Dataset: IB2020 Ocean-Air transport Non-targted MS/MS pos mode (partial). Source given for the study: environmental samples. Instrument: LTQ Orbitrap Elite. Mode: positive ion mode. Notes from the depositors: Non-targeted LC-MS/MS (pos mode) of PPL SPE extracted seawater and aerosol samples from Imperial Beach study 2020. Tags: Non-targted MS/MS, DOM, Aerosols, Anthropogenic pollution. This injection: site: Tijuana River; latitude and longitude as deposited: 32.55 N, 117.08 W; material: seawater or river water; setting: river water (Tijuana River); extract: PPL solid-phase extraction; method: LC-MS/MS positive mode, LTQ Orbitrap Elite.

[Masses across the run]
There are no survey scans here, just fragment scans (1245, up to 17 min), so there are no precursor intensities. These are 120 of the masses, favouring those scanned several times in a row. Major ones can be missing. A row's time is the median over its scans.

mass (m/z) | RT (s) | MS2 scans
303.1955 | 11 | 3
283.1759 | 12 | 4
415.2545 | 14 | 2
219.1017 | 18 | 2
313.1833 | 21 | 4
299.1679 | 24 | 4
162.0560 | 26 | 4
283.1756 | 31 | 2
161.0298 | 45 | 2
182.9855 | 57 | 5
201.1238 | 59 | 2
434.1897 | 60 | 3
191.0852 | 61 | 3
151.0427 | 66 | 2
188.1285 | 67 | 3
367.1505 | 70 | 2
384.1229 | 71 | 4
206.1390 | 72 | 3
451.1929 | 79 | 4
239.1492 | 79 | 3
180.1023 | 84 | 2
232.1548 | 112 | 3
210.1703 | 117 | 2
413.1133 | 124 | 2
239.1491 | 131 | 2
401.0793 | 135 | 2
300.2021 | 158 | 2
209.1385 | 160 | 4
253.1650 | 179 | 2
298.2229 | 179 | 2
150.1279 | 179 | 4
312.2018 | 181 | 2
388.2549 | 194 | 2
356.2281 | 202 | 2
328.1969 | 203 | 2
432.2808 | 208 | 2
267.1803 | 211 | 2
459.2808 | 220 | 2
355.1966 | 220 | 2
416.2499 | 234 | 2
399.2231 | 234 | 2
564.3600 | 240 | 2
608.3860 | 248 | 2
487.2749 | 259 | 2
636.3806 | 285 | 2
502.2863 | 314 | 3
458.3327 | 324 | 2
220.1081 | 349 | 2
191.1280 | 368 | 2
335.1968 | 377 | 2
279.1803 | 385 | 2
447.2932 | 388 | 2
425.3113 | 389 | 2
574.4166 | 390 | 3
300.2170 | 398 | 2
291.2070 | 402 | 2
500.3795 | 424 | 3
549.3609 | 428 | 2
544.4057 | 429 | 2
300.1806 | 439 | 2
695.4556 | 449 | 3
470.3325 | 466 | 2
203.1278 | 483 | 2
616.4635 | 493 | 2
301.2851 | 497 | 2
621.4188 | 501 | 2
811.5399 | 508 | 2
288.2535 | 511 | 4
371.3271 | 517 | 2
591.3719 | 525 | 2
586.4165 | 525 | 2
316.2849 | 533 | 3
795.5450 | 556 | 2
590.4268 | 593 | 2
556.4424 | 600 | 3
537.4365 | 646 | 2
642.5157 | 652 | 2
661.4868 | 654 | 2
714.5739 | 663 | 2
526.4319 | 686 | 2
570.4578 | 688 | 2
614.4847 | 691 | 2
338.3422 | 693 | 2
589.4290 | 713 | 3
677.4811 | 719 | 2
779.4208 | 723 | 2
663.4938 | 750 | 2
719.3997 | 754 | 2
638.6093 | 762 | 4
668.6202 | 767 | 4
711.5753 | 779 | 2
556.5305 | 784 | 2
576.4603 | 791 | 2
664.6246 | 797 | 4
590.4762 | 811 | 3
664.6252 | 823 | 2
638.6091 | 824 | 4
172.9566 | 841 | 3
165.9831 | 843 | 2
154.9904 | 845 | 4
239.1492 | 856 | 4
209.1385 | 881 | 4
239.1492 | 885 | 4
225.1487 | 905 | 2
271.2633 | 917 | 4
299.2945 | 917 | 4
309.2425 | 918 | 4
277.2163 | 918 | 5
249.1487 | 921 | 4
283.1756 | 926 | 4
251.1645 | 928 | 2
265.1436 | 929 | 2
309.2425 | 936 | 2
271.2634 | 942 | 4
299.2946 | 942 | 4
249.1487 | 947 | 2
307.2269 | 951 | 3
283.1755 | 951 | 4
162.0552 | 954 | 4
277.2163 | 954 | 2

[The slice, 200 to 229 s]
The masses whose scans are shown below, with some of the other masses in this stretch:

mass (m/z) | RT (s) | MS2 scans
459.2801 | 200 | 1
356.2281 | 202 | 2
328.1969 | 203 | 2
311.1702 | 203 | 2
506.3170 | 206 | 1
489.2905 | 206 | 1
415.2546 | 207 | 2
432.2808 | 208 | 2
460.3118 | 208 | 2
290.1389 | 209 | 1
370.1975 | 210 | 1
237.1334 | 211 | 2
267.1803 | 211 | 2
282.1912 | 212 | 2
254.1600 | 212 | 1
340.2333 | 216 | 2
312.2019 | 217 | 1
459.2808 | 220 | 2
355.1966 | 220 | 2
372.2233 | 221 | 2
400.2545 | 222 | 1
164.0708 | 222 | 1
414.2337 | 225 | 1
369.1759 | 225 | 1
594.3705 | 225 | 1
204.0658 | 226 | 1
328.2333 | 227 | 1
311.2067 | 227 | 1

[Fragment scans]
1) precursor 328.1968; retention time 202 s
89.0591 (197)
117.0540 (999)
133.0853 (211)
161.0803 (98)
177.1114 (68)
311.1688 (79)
[M+NH4]+ of C13H26O8, probably COC(=O)COCCOCCOCCOCCOCCO. Estimated probability 0.73. Class: Carboxylic acids and derivatives.
Peak formulas, by exact mass: 89.0591 C4H9O2+ (piece *CCOCCO); 117.0540 C5H9O3+; 133.0853 C6H13O3+ (piece *CCOCCOCCO); 161.0803 C7H13O4+; 177.1114 C8H17O4+ (piece *CCOCCOCCOCCO); 311.1688 C13H27O8+
Possible structures for C13H26O8 [M+NH4]+ (probability): COC(=O)COCCOCCOCCOCCOCCO: 0.73; none of these: 0.27

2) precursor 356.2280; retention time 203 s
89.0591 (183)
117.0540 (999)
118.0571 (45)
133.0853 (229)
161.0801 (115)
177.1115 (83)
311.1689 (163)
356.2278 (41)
C15H34NO8+; most likely C15H30O8 as [M+NH4]+. No structure assigned. Estimated probability 0.96.
Peak formulas, by exact mass: 89.0591 C4H9O2+; 117.0540 C5H9O3+; 133.0853 C6H13O3+; 161.0801 C7H13O4+; 177.1115 C8H17O4+; 311.1689 C13H27O8+; 356.2278 C15H34NO8+ (precursor)

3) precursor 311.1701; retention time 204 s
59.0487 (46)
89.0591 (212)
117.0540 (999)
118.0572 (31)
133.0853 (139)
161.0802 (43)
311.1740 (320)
Comes out with scan 1, and together they fit one molecule, C13H26O8, as [M+NH4]+ there and [M+H]+ here. The ion is then C13H27O8+.
Peak formulas, by exact mass: 59.0487 C3H7O+; 89.0591 C4H9O2+; 117.0540 C5H9O3+; 133.0853 C6H13O3+; 161.0802 C7H13O4+

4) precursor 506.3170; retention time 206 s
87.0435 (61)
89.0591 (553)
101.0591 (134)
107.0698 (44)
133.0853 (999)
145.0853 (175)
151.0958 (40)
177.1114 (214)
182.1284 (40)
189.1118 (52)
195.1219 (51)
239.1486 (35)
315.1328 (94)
C21H48NO12+; most likely C21H44O12 as [M+NH4]+. No structure assigned. Estimated probability 0.99.
Peak formulas, by exact mass: 87.0435 C4H7O2+; 89.0591 C4H9O2+; 101.0591 C5H9O2+; 107.0698 C4H11O3+; 133.0853 C6H13O3+; 145.0853 C7H13O3+; 177.1114 C8H17O4+; 189.1118 C9H17O4+; 195.1219 C8H19O5+
Possible structures for C21H44O12 [M+NH4]+ (probability): OCCOCCOCCOCCOCCOCC(O)COCCOCCOCCOCCO (in silico): 0.06; OCCOCCOCCOCCOCCOCCOCC(O)COCCOCCOCCO (in silico): 0.06; none of these: 0.88

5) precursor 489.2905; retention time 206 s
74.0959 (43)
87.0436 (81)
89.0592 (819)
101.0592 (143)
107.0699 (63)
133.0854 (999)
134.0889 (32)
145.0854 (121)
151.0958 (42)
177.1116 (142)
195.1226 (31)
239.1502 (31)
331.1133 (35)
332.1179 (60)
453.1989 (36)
Comes out with scan 4, and together they fit one molecule, C21H44O12, as [M+NH4]+ there and [M+H]+ here. So this ion is probably C21H45O12+.
Peak formulas, by exact mass: 87.0436 C4H7O2+; 89.0592 C4H9O2+; 101.0592 C5H9O2+; 107.0699 C4H11O3+; 133.0854 C6H13O3+; 145.0854 C7H13O3+; 151.0958 C6H15O4+; 177.1116 C8H17O4+
Possible structures for C21H44O12 [M+H]+ (probability): OCCOCCOCCOCCOCCOCCOCC(O)COCCOCCOCCO (in silico): 0.06; OCCOCCOCCOCCOCCOCC(O)COCCOCCOCCOCCO (in silico): 0.04; none of these: 0.90

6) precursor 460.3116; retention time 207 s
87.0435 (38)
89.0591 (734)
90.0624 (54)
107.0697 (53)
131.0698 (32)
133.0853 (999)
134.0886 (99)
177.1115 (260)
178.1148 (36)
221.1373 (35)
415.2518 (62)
Tentatively PEG-10EO, CCOCCOCCOCCOCCOCCOCCOCCOCCOCCO (C20H42O10, [M+NH4]+). Estimated probability 0.55.
Peak formulas, by exact mass: 89.0591 C4H9O2+; 107.0697 C4H11O3+; 133.0853 C6H13O3+; 177.1115 C8H17O4+; 415.2518 C18H39O10+
Possible structures for C20H42O10 [M+NH4]+ (probability): PEG-10EO, CCOCCOCCOCCOCCOCCOCCOCCOCCOCCO: 0.55; none of these: 0.45

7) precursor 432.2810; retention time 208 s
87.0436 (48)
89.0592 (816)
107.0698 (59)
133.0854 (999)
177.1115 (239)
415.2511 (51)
[M+NH4]+ of C18H38O10, probably Nonaethylene glycol, OCCOCCOCCOCCOCCOCCOCCOCCOCCO. Estimated probability 0.88. Class: Organooxygen compounds.
Peak formulas, by exact mass: 87.0436 C4H7O2+; 89.0592 C4H9O2+ (piece *CCOCCO); 107.0698 C4H11O3+ (piece *OCCOCCO); 133.0854 C6H13O3+ (piece *CCOCCOCCO); 177.1115 C8H17O4+ (piece *CCOCCOCCOCCO); 415.2511 C18H39O10+
Possible structures for C18H38O10 [M+NH4]+ (probability): Nonaethylene glycol, OCCOCCOCCOCCOCCOCCOCCOCCOCCO: 0.88; none of these: 0.12

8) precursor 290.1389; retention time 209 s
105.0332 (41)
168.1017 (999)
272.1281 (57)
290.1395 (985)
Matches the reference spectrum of Benzoylecgonine. Formula C16H19NO4, ion [M+H]+, structure C1CC2CC(OC(=O)c3ccccc3)C(C(=O)O)C1N2C.
Peak formulas, by exact mass: 105.0332 C7H5O+ benzoyl; 168.1017 C9H14NO2+ (piece *C1CC2CCC(C1C(=O)O)N2C); 290.1395 C16H20NO4+ (precursor)

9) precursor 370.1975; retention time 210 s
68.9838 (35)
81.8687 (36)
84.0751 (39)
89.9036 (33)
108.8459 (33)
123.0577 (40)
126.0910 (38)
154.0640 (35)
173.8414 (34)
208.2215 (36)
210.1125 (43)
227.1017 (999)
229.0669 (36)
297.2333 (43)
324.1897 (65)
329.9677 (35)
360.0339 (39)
Best ion formula, uncertain: C17H28N3O6+. This ion alone may not settle the call. Estimated probability 0.53.
Peak formulas, by exact mass: 210.1125 C11H16NO3+; 227.1017 C10H15N2O4+; 324.1897 C16H26N3O4+

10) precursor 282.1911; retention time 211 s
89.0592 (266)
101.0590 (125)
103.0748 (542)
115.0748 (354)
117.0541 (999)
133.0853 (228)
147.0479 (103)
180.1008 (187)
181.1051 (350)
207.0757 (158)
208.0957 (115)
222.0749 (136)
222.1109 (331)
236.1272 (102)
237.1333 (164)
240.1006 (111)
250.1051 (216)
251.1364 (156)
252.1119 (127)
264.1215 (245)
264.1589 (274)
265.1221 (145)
C12H28NO6+; most likely C12H24O6 as [M+NH4]+. No structure assigned. Estimated probability 0.87.
Peak formulas, by exact mass: 89.0592 C4H9O2+; 101.0590 C5H9O2+; 103.0748 C5H11O2+; 115.0748 C6H11O2+; 117.0541 C5H9O3+; 133.0853 C6H13O3+; 180.1008 C10H14NO2+; 237.1333 C10H21O6+
Possible structures for C12H24O6 [M+NH4]+ (probability): ethyl 3-[2-[2-(2-methoxyethoxy)ethoxy]ethoxy]propanoate, CCOC(=O)CCOCCOCCOCCOC: 0.30; 18-Crown-6, C1COCCOCCOCCOCCOCCO1: 0.05; none of these: 0.65

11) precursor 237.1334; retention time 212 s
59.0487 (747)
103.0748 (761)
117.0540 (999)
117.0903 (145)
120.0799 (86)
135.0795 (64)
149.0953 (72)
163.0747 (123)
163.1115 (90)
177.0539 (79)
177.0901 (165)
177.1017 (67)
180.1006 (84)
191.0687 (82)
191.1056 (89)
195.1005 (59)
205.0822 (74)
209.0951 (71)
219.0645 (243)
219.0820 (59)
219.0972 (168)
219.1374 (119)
C10H21O6+; most likely C10H20O6 as [M+H]+. No structure assigned. Estimated probability 0.98.
Peak formulas, by exact mass: 59.0487 C3H7O+; 103.0748 C5H11O2+; 117.0540 C5H9O3+; 117.0903 C6H13O2+; 135.0795 C9H11O+
Possible structures for C10H20O6 [M+H]+ (probability): methyl 2-[2-[2-(2-methoxyethoxy)ethoxy]ethoxy]acetate, COCCOCCOCCOCC(=O)OC: 0.12; 2-[2-(2-methoxyethoxy)ethoxy]ethyl 2-methoxyacetate, COCCOCCOCCOC(=O)COC: 0.06; none of these: 0.82

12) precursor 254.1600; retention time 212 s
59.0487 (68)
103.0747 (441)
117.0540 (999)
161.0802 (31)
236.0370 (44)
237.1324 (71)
Elutes with scan 11, and together they fit one molecule, C10H20O6, as [M+H]+ there and [M+NH4]+ here. The ion is then C10H24NO6+.
Peak formulas, by exact mass: 59.0487 C3H7O+; 103.0747 C5H11O2+; 117.0540 C5H9O3+; 237.1324 C10H21O6+

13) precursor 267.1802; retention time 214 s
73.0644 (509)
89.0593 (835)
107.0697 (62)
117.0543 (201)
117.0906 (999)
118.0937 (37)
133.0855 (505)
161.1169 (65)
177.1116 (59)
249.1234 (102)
C12H27O6+; most likely C12H26O6 as [M+H]+. No structure assigned. Estimated probability 0.95.
Peak formulas, by exact mass: 73.0644 C4H9O+; 89.0593 C4H9O2+; 107.0697 C4H11O3+; 117.0543 C5H9O3+; 117.0906 C6H13O2+; 133.0855 C6H13O3+; 161.1169 C8H17O3+; 177.1116 C8H17O4+
Possible structures for C12H26O6 [M+H]+ (probability): 3,6,9,12,15-Pentaoxaheptadecan-1-ol, CCOCCOCCOCCOCCOCCO: 0.35; none of these: 0.65

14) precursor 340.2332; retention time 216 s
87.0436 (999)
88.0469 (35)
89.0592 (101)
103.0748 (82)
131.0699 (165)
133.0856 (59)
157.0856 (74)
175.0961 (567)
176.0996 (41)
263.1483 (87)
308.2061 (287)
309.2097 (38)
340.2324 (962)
Best ion formula, uncertain: C15H34NO7+. A better scan would help confirm this. Estimated probability 0.75.
Peak formulas, by exact mass: 87.0436 C4H7O2+; 89.0592 C4H9O2+; 103.0748 C5H11O2+; 131.0699 C6H11O3+; 133.0856 C6H13O3+; 157.0856 C8H13O3+; 175.0961 C8H15O4+; 263.1483 C12H23O6+; 308.2061 C14H30NO6+; 340.2324 C15H34NO7+ (precursor)

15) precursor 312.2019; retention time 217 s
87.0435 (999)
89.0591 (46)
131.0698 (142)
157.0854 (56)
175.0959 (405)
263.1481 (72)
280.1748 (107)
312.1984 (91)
C13H30NO7+; most likely C13H26O7 as [M+NH4]+. No structure assigned. Estimated probability 0.99. Class: Organooxygen compounds.
Peak formulas, by exact mass: 87.0435 C4H7O2+; 89.0591 C4H9O2+; 131.0698 C6H11O3+; 157.0854 C8H13O3+; 263.1481 C12H23O6+; 280.1748 C12H26NO6+; 312.1984 C13H30NO7+ (precursor)
Possible structures for C13H26O7 [M+NH4]+ (probability): COCCOCCOCCOCCOCCOC(C)=O: 0.18; 2-methoxy-1,4,7,10,13,16-hexaoxacyclooctadecane, COC1COCCOCCOCCOCCOCCO1: 0.07; COCCOCCOCCOCCOCCOCC=O: 0.03; none of these: 0.72

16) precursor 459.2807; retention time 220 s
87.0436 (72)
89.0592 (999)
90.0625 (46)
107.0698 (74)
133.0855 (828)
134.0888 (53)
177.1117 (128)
Tentatively decaethylene glycol, OCCOCCOCCOCCOCCOCCOCCOCCOCCOCCO (C20H42O11, [M+H]+). Estimated probability 0.70.
Peak formulas, by exact mass: 87.0436 C4H7O2+; 89.0592 C4H9O2+; 107.0698 C4H11O3+; 133.0855 C6H13O3+; 177.1117 C8H17O4+
Possible structures for C20H42O11 [M+H]+ (probability): decaethylene glycol, OCCOCCOCCOCCOCCOCCOCCOCCOCCOCCO: 0.70; none of these: 0.30

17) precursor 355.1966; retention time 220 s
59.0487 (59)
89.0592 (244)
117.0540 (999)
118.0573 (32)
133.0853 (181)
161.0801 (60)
Tentatively COC(=O)COCCOCCOCCOCCOCCOCCO (C15H30O9, [M+H]+). Estimated probability 0.62. Class: Carboxylic acids and derivatives.
Peak formulas, by exact mass: 59.0487 C3H7O+; 89.0592 C4H9O2+; 117.0540 C5H9O3+; 133.0853 C6H13O3+; 161.0801 C7H13O4+
Possible structures for C15H30O9 [M+H]+ (probability): COC(=O)COCCOCCOCCOCCOCCOCCO: 0.62; none of these: 0.38

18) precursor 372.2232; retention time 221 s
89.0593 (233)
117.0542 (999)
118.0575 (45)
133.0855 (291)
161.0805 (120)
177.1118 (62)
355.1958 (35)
Appears at about the same time as scan 17, and together they fit one molecule, C15H30O9, as [M+H]+ there and [M+NH4]+ here. [M+NH4]+ of C15H30O9, probably COC(=O)COCCOCCOCCOCCOCCOCCO. Estimated probability 0.73. Class: Carboxylic acids and derivatives.
Peak formulas, by exact mass: 89.0593 C4H9O2+ (piece *CCOCCO); 117.0542 C5H9O3+; 133.0855 C6H13O3+ (piece *CCOCCOCCO); 161.0805 C7H13O4+; 177.1118 C8H17O4+ (piece *CCOCCOCCOCCO)
Possible structures for C15H30O9 [M+NH4]+ (probability): COC(=O)COCCOCCOCCOCCOCCOCCO: 0.73; O=C(O)CCOCCOCCOCCOCCOCCOCCO: 0.05; none of these: 0.22

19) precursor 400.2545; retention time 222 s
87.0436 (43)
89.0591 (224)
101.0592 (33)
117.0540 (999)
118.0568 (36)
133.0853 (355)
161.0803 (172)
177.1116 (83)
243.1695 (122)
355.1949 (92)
C17H38NO9+; most likely C17H34O9 as [M+NH4]+. No structure assigned. Estimated probability 0.86.
Peak formulas, by exact mass: 87.0436 C4H7O2+; 89.0591 C4H9O2+; 117.0540 C5H9O3+; 133.0853 C6H13O3+; 161.0803 C7H13O4+; 177.1116 C8H17O4+; 355.1949 C15H31O9+
Possible structures for C17H34O9 [M+NH4]+ (probability): CCOCCOCCOCCOCCOCCOCCOCC(=O)OC: 0.50; CCOC(=O)CCOCCOCCOCCOCCOCCOCCO: 0.14; none of these: 0.36

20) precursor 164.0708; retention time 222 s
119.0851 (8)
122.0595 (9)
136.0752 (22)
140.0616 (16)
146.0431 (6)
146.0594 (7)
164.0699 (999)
C9H10NO2+; most likely C9H9NO2 as [M+H]+. No structure assigned. Estimated probability 0.87.
Peak formulas, by exact mass: 122.0595 C7H8NO+; 136.0752 C8H10NO+; 146.0594 C9H8NO+; 164.0699 C9H10NO2+ (precursor)
Possible structures for C9H9NO2 [M+H]+ (probability): 7-hydroxy-3,7-dihydro-1H-quinolin-2-one, O=C1CC=C2C=CC(O)C=C2N1: 0.20; 2,6-Diacetylpyridine, CC(=O)c1cccc(C(C)=O)n1: 0.17; 6-hydroxy-3,7-dihydro-1H-quinolin-2-one, O=C1CC=C2C=C(O)CC=C2N1: 0.09; none of these: 0.54

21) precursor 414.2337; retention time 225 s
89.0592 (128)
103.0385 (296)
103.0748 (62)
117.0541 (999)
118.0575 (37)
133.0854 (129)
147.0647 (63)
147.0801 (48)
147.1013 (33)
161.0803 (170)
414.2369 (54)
C17H36NO10+; most likely C17H32O10 as [M+NH4]+. No structure assigned. Estimated probability 0.95. Class: Carboxylic acids and derivatives.
Peak formulas, by exact mass: 89.0592 C4H9O2+; 103.0385 C4H7O3+; 103.0748 C5H11O2+; 117.0541 C5H9O3+; 133.0854 C6H13O3+; 147.0647 C6H11O4+; 147.0801 C10H11O+; 161.0803 C7H13O4+
Possible structures for C17H32O10 [M+NH4]+ (probability): COC(=O)CCOCCOCCOCCOCCOCCOCC(=O)OC: 0.19; COC(=O)CCOCCOCCOCCOCCOCCOCCC(=O)O: 0.09; CCOC(=O)COCCOCCOCCOCCOCCOCC(=O)OC (in silico): 0.08; none of these: 0.64

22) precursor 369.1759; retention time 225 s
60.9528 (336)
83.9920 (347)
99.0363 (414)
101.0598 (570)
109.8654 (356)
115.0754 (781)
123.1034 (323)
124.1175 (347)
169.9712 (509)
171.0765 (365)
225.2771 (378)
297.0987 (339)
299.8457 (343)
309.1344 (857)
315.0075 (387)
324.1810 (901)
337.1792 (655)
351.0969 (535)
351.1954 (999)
Best ion formula, uncertain: C15H29O10+. A better scan would help confirm this.

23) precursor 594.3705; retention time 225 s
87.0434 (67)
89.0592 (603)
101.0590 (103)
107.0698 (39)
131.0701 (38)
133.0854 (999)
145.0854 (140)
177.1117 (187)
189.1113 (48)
C25H56NO14+; most likely C25H52O14 as [M+NH4]+. No structure assigned. Estimated probability 0.97.
Peak formulas, by exact mass: 87.0434 C4H7O2+; 89.0592 C4H9O2+; 101.0590 C5H9O2+; 133.0854 C6H13O3+; 145.0854 C7H13O3+; 177.1117 C8H17O4+; 189.1113 C9H17O4+
Possible structures for C25H52O14 [M+NH4]+ (probability): OCCOCCOCCOCCOCCOCCOCC(O)COCCOCCOCCOCCOCCO (in silico): 0.07; OCCOCCOCCOCCOCCOCCOCCOCCOCCOCCOCCOCC(O)CO (in silico): 0.05; COC(O)COCCOCCOCCOCCOCCOCCOCCOCCOCCOCCOCCO: 0.04; OCCOCCOCCOCCOCCOCCOCCOCC(O)COCCOCCOCCOCCO (in silico): 0.03; none of these: 0.81

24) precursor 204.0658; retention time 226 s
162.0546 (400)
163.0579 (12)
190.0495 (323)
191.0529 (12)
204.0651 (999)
The ion is C11H10NO3+. Estimated probability 1.00.
Peak formulas, by exact mass: 162.0546 C9H8NO2+; 190.0495 C10H8NO3+; 204.0651 C11H10NO3+ (precursor)

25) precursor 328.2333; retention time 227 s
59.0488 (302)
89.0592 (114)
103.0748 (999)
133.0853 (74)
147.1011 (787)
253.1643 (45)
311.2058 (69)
[M+NH4]+ of C14H30O7; a weak lead is COCCOCCOCCOCCOCCOCCOC or something close to it. Estimated probability 0.51. Class: Organooxygen compounds.
Peak formulas, by exact mass: 59.0488 C3H7O+; 89.0592 C4H9O2+; 103.0748 C5H11O2+; 133.0853 C6H13O3+; 147.1011 C7H15O3+; 253.1643 C11H25O6+; 311.2058 C14H31O7+
Possible structures for C14H30O7 [M+NH4]+ (probability): COCCOCCOCCOCCOCCOCCOC: 0.32; COCCOCCOCCOCCCOCCOCCO: 0.06; OCCOCCOCCCOCCCOCCOCCO: 0.05; none of these: 0.57

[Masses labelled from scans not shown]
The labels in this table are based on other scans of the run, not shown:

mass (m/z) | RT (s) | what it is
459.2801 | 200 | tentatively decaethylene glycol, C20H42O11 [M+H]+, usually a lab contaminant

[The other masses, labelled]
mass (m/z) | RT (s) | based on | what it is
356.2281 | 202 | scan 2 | probably C15H30O8 [M+NH4]+, in a PEG-type series, so probably a contaminant
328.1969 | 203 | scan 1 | likely COC(=O)COCCOCCOCCOCCOCCO, C13H26O8 [M+NH4]+, usually a lab contaminant
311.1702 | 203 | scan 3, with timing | probably [M+H]+ of the molecule that gives 328.1969 (likely COC(=O)COCCOCCOCCOCCOCCO), usually a lab contaminant
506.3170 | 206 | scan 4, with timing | probably [M+NH4]+ of the molecule that gives 489.2905 (C21H44O12)
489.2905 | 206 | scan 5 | probably C21H44O12 [M+H]+
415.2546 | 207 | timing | probably [M+H]+ of the molecule that gives 432.2808 (likely Nonaethylene glycol), usually a lab contaminant
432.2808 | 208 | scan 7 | likely Nonaethylene glycol, C18H38O10 [M+NH4]+, usually a lab contaminant
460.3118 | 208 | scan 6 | tentatively PEG-10EO, C20H42O10 [M+NH4]+, usually a lab contaminant
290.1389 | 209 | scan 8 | putatively Benzoylecgonine, C16H19NO4 [M+H]+
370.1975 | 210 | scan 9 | tentatively C17H28N3O6+
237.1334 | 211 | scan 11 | probably C10H20O6 [M+H]+
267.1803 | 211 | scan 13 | probably C12H26O6 [M+H]+
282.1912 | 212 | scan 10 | probably C12H24O6 [M+NH4]+
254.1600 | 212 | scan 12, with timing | probably [M+NH4]+ of the molecule that gives 237.1334 (C10H20O6)
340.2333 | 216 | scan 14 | tentatively C15H34NO7+
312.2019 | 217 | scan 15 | probably C13H26O7 [M+NH4]+, in a PEG-type series, so probably a contaminant
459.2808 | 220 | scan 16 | tentatively decaethylene glycol, C20H42O11 [M+H]+, usually a lab contaminant
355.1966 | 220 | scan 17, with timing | probably [M+H]+ of the molecule that gives 372.2233 (likely COC(=O)COCCOCCOCCOCCOCCOCCO), usually a lab contaminant
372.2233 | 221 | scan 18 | likely COC(=O)COCCOCCOCCOCCOCCOCCO, C15H30O9 [M+NH4]+, usually a lab contaminant
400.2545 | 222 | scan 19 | probably C17H34O9 [M+NH4]+, in a PEG-type series, so probably a contaminant
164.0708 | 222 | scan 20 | probably C9H9NO2 [M+H]+
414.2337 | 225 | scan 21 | probably C17H32O10 [M+NH4]+
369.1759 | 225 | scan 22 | tentatively C15H29O10+
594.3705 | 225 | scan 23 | probably C25H52O14 [M+NH4]+
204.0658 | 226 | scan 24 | C11H10NO3+
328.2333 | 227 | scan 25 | tentatively COCCOCCOCCOCCOCCOCCOC or an isomer, C14H30O7 [M+NH4]+, usually a lab contaminant
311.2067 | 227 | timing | probably [M+H]+ of the molecule that gives 328.2333 (tentatively COCCOCCOCCOCCOCCOCCOC or an isomer), usually a lab contaminant

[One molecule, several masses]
- At 203 s, 2 masses probably come from one molecule, likely COC(=O)COCCOCCOCCOCCOCCO (C13H26O8), usually a lab contaminant: 328.1969 [M+NH4]+ and 311.1702 [M+H]+.
- At 206 s, 2 masses probably come from one molecule, C21H44O12: 489.2905 [M+H]+ and 506.3170 [M+NH4]+.
- At 208 s, 2 masses probably come from one molecule, likely Nonaethylene glycol (C18H38O10), usually a lab contaminant: 432.2808 [M+NH4]+ and 415.2546 [M+H]+.
- At 211 s, 2 masses probably come from one molecule, C10H20O6: 237.1334 [M+H]+ and 254.1600 [M+NH4]+.
- At 221 s, 2 masses probably come from one molecule, likely COC(=O)COCCOCCOCCOCCOCCOCCO (C15H30O9), usually a lab contaminant: 372.2233 [M+NH4]+ and 355.1966 [M+H]+.
- At 227 s, 2 masses probably come from one molecule, tentatively COCCOCCOCCOCCOCCOCCOC or an isomer (C14H30O7), usually a lab contaminant: 328.2333 [M+NH4]+ and 311.2067 [M+H]+.